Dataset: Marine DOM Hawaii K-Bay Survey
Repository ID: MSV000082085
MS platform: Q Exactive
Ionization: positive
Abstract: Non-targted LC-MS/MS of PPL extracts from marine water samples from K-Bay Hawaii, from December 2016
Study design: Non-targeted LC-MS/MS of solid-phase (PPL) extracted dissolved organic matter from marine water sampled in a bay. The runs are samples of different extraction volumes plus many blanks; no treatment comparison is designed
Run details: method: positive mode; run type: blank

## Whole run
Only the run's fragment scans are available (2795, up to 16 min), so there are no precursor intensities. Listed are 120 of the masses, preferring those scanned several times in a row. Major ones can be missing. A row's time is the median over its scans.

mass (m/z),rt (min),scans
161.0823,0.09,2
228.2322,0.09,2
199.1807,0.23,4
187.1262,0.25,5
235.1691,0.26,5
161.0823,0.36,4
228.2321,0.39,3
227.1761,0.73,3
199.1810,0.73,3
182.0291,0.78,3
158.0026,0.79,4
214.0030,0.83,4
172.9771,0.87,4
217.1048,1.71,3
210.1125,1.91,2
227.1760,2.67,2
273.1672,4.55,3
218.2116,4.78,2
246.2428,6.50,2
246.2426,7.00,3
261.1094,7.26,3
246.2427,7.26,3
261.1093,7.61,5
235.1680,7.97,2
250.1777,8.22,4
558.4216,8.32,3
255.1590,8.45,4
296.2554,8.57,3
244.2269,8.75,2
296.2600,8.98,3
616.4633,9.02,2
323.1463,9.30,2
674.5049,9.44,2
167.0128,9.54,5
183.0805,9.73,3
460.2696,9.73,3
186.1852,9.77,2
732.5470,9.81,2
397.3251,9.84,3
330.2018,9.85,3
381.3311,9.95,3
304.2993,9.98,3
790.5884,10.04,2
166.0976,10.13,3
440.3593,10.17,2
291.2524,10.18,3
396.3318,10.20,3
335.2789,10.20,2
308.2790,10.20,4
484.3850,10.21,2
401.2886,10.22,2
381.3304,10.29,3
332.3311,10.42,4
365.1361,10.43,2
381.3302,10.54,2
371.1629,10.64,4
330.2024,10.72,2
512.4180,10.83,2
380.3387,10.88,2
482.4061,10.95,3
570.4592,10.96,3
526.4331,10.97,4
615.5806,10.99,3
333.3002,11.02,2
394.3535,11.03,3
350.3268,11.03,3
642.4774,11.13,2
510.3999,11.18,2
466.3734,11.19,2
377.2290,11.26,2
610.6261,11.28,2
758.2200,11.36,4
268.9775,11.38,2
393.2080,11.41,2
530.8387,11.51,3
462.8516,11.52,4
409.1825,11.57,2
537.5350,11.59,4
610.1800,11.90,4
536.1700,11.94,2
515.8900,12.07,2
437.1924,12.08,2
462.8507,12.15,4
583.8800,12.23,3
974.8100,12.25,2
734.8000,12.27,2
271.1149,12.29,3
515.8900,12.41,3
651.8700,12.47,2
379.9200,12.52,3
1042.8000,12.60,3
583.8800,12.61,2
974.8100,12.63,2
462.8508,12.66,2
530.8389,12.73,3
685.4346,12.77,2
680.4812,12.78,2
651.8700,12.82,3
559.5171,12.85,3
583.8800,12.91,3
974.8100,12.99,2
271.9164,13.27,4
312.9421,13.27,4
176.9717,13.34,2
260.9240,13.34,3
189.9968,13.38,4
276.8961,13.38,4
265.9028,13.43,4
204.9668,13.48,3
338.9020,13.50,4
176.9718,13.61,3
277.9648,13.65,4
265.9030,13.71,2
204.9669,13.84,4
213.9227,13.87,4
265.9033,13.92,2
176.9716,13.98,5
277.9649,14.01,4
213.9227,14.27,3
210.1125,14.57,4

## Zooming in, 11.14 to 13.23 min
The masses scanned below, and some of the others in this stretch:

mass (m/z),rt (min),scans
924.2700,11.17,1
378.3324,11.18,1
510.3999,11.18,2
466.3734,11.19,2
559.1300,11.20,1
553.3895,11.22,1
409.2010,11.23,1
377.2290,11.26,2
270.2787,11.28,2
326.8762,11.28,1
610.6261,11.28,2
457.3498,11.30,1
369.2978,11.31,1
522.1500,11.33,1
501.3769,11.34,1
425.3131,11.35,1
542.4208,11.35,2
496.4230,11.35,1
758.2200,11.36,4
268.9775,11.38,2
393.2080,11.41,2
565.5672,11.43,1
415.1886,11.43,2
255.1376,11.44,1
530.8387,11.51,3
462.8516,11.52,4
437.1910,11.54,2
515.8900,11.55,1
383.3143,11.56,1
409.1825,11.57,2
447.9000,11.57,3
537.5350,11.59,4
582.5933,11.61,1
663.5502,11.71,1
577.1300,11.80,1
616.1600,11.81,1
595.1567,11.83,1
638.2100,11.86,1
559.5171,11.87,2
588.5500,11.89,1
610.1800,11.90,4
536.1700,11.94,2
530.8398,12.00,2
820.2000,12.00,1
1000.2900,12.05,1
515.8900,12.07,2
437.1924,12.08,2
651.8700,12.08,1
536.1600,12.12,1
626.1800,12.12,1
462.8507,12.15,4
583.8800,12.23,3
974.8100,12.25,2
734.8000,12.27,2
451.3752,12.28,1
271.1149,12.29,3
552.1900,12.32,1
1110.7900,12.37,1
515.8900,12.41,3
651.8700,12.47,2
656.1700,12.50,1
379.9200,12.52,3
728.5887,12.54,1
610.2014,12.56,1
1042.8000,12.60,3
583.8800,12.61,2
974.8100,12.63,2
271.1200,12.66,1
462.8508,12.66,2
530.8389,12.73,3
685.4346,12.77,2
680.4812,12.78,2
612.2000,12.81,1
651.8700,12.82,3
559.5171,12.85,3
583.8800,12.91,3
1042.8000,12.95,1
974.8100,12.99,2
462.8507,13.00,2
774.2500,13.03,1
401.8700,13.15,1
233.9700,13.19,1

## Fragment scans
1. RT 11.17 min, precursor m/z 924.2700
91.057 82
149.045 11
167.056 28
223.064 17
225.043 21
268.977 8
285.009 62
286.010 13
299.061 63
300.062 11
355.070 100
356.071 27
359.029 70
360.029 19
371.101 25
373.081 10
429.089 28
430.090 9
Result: Likely siloxane background ion.

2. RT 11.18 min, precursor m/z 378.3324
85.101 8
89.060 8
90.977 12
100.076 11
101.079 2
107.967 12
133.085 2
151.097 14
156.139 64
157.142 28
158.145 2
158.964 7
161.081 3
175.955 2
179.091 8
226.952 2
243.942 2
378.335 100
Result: Ion formula probably C22H45NNaO2+. This ion alone may not settle the call.
Peak assignments:
- 85.101 C6H13+
- 100.076 C5H10NO+
- 156.139 C9H18NO+
- 378.335 precursor

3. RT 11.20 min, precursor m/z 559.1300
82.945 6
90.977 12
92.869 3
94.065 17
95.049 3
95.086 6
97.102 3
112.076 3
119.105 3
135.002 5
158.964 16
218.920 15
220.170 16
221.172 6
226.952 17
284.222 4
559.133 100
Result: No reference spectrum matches. No confident formula.

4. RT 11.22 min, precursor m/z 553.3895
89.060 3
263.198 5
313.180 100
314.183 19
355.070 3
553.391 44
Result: Ion C30H58NaO5S+, likely [M+Na]+ of C30H58O5S; structure open.
Chance of each structure for C30H58O5S [M+Na]+:
- 0.37 Didodecyl 3,3'-sulphinylbispropionate, CCCCCCCCCCCCOC(=O)CC[S+]([O-])CCC(=O)OCCCCCCCCCCCC
- 0.63 none of these
Peak assignments:
- 263.198 C15H28NaO2+
- 313.180 C15H30NaO3S+
- 553.391 precursor

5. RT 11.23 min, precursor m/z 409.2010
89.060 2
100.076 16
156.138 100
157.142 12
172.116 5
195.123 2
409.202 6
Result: Ion formula probably C18H37N2O2S3+. This scan alone may not settle the call.
Chance of each structure for C18H36N2O2S3 [M+H]+:
- 0.10 CCCCN(CCCC)C(=S)OSOC(=S)N(CCCC)CCCC (in silico)
- 0.90 none of these
Peak assignments:
- 100.076 C5H10NO+
- 156.138 C9H18NO+
- 172.116 C9H18NS+
- 409.202 precursor

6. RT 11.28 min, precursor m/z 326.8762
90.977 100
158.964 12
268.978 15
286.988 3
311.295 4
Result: Reads as salt cluster ion (C2H4O4Cl2F3Na3K+).

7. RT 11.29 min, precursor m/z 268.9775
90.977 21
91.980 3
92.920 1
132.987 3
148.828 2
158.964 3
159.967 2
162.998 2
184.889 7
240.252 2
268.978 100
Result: Likely inorganic or metal-containing ion.

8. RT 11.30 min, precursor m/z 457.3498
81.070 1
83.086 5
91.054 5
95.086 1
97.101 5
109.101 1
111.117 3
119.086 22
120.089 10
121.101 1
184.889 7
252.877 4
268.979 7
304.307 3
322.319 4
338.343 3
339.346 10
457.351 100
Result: Composition C24H50NaO6+; not identified further. This ion alone may not settle the call.

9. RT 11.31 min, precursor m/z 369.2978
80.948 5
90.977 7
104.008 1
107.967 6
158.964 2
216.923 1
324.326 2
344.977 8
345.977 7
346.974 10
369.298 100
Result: Composition C20H42NaO4+; not identified further. This ion alone may not settle the call.

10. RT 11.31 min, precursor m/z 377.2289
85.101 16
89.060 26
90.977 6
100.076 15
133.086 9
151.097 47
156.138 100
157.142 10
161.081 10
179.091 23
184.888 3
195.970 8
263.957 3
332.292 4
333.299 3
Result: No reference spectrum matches. Formula candidates: C17H33N2O7+, score 0.17.

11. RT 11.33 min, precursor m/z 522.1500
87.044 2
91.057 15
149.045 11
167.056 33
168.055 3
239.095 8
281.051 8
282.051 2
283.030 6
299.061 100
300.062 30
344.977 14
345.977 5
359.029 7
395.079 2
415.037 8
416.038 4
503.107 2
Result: Likely siloxane background ion.

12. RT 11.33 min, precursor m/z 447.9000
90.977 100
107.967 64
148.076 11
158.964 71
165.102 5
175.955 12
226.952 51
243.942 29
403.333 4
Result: Likely inorganic or metal-containing ion.

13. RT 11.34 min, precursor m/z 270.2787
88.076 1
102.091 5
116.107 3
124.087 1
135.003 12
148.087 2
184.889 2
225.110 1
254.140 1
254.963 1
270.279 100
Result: Ion C17H36NO+, likely [M+H]+ of C17H35NO; structure open.

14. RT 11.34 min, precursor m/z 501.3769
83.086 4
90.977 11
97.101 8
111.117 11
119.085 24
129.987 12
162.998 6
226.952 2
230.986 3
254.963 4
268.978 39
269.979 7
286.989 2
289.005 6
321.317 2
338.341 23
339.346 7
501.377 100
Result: Ion formula probably C26H54NaO7+. This ion alone may not settle the call.

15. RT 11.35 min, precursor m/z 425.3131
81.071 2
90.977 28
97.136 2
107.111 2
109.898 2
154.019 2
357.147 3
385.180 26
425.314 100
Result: Composition C25H42N2NaO2+; not identified further. This ion alone may not settle the call.

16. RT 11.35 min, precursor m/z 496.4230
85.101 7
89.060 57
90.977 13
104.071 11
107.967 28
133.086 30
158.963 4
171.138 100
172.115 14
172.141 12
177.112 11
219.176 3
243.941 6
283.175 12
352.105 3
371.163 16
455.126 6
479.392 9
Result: Ion C26H58NO7+, likely [M+NH4]+ of C26H54O7; structure open. This scan alone may not settle the call.
Chance of each structure for C26H54O7 [M+NH4]+:
- 0.22 3,6,9,12,15,18-Hexaoxadotriacontan-1-ol, CCCCCCCCCCCCCCOCCOCCOCCOCCOCCOCCO
- 0.78 none of these
Peak assignments:
- 85.101 C6H13+
- 171.138 C10H19O2+
- 283.175 C12H27O7+
- 479.392 C26H55O7+

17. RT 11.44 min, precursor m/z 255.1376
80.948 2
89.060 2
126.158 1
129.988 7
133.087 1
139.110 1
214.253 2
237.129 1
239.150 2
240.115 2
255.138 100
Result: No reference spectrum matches. No confident formula.

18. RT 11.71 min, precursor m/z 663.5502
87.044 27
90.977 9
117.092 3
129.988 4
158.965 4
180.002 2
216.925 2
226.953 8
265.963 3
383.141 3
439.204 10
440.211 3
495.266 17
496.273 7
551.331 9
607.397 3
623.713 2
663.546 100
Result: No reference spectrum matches. No confident formula.

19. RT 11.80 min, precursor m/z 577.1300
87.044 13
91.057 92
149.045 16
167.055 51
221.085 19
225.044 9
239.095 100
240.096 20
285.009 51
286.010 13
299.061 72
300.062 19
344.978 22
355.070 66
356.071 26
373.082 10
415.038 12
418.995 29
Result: Likely siloxane background ion.

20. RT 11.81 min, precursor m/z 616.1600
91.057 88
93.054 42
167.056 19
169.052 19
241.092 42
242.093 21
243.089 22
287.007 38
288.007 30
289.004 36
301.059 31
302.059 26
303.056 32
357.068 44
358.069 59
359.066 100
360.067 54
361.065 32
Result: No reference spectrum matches. No confident formula.

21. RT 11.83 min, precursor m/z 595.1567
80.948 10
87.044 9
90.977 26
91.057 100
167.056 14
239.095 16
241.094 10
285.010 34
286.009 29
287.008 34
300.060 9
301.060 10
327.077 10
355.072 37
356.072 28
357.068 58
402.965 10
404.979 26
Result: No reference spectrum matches. No confident formula.

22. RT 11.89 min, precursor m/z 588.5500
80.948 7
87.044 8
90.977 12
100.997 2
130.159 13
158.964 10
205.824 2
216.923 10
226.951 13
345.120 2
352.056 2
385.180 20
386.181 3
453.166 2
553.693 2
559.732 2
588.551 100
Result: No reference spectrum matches. No confident formula.

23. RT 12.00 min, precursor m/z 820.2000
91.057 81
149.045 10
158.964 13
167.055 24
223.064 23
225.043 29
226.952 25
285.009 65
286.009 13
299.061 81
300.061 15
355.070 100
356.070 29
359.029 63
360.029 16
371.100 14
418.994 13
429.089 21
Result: Likely siloxane background ion.

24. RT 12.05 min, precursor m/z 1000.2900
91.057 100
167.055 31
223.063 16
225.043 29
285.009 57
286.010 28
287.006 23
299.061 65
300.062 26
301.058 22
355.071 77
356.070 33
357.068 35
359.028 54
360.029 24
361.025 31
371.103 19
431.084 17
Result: Likely siloxane background ion.

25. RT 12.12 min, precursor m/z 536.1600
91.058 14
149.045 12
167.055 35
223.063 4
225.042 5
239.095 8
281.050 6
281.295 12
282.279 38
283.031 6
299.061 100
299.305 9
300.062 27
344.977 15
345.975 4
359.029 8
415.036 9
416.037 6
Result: Likely siloxane background ion.

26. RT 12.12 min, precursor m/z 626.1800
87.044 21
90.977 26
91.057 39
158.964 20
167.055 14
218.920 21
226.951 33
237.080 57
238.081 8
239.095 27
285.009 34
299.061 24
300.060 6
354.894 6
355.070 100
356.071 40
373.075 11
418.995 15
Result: Likely siloxane background ion.

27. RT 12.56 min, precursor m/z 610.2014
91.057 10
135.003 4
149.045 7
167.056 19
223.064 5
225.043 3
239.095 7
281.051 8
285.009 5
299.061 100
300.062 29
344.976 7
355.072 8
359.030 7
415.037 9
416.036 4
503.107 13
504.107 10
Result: Likely siloxane background ion.

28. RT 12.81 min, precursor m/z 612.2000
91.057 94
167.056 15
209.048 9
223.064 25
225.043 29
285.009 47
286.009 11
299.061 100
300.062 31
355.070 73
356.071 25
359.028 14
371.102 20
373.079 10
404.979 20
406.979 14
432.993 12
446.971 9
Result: Likely siloxane background ion.

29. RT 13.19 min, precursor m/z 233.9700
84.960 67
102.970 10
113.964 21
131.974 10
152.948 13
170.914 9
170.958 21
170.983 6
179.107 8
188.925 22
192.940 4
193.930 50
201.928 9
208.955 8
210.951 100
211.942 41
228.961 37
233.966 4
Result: Likely inorganic or metal-containing ion.

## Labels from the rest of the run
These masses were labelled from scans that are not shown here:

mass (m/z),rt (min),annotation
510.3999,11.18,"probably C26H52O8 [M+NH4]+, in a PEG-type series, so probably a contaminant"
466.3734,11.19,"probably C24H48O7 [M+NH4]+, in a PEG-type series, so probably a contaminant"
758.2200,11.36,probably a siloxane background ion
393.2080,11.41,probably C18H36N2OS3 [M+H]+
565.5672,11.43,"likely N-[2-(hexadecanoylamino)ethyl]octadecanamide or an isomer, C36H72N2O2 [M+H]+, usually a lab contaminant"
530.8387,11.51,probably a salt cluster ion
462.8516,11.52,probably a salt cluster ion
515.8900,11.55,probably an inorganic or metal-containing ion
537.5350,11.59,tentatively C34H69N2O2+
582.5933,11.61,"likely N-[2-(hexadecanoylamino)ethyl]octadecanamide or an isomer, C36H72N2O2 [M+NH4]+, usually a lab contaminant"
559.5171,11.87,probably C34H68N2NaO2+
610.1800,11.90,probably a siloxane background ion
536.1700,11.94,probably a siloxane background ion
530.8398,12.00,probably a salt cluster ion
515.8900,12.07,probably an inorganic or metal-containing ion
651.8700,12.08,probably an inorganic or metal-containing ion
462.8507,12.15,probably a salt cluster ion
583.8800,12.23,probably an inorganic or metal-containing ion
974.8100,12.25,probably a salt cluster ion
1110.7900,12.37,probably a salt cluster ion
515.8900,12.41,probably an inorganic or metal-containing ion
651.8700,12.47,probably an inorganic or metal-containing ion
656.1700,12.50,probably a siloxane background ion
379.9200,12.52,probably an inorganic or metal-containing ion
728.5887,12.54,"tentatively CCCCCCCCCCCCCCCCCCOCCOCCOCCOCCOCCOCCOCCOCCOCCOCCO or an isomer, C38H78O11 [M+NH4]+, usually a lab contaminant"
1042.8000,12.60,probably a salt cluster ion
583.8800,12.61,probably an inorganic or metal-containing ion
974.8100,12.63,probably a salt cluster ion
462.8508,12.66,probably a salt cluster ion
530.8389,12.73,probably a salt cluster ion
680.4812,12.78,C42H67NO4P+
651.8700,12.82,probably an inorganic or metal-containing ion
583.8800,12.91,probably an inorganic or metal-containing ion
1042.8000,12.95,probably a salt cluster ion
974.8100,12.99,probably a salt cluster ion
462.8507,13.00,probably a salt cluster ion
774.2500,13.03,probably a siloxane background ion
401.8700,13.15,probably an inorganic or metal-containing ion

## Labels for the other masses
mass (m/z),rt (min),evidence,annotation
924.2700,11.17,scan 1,probably a siloxane background ion
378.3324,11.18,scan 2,tentatively C22H45NNaO2+
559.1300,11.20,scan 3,unknown
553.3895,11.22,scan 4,probably C30H58O5S [M+Na]+
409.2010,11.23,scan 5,tentatively C18H37N2O2S3+
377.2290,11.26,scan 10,unknown
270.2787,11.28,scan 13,probably C17H35NO [M+H]+
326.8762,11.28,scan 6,probably a salt cluster ion
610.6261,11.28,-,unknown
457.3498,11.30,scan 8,probably C24H50NaO6+
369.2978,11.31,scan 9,probably C20H42NaO4+
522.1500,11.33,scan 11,probably a siloxane background ion
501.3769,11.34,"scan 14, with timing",probably [M+Na]+ of the molecule that gives 496.4230 (C26H54O7)
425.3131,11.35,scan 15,probably C25H42N2NaO2+
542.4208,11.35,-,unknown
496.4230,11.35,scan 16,probably C26H54O7 [M+NH4]+
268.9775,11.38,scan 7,probably an inorganic or metal-containing ion
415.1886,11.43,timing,probably [M+Na]+ of the molecule that gives 393.2080 (C18H36N2OS3)
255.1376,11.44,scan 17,unknown
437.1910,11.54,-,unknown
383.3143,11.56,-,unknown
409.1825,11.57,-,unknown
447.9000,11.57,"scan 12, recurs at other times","probably an inorganic or metal-containing ion (perhaps background, or a peak's tail)"
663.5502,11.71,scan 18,unknown
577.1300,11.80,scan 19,probably a siloxane background ion
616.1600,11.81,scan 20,unknown
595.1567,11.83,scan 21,unknown
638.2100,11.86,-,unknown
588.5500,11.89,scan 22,unknown
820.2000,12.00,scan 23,probably a siloxane background ion
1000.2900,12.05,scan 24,probably a siloxane background ion
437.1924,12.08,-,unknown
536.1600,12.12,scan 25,probably a siloxane background ion
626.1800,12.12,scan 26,probably a siloxane background ion
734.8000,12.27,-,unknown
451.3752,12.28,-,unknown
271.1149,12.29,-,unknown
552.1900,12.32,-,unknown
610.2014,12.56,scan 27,probably a siloxane background ion
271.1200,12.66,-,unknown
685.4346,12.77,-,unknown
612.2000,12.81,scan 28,probably a siloxane background ion
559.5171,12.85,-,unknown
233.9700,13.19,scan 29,probably an inorganic or metal-containing ion

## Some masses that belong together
- At 11.35 min, 2 masses probably come from one molecule, C26H54O7: 496.4230 [M+NH4]+ and 501.3769 [M+Na]+.
- At 11.41 min, 2 masses probably come from one molecule, C18H36N2OS3: 393.2080 [M+H]+ and 415.1886 [M+Na]+.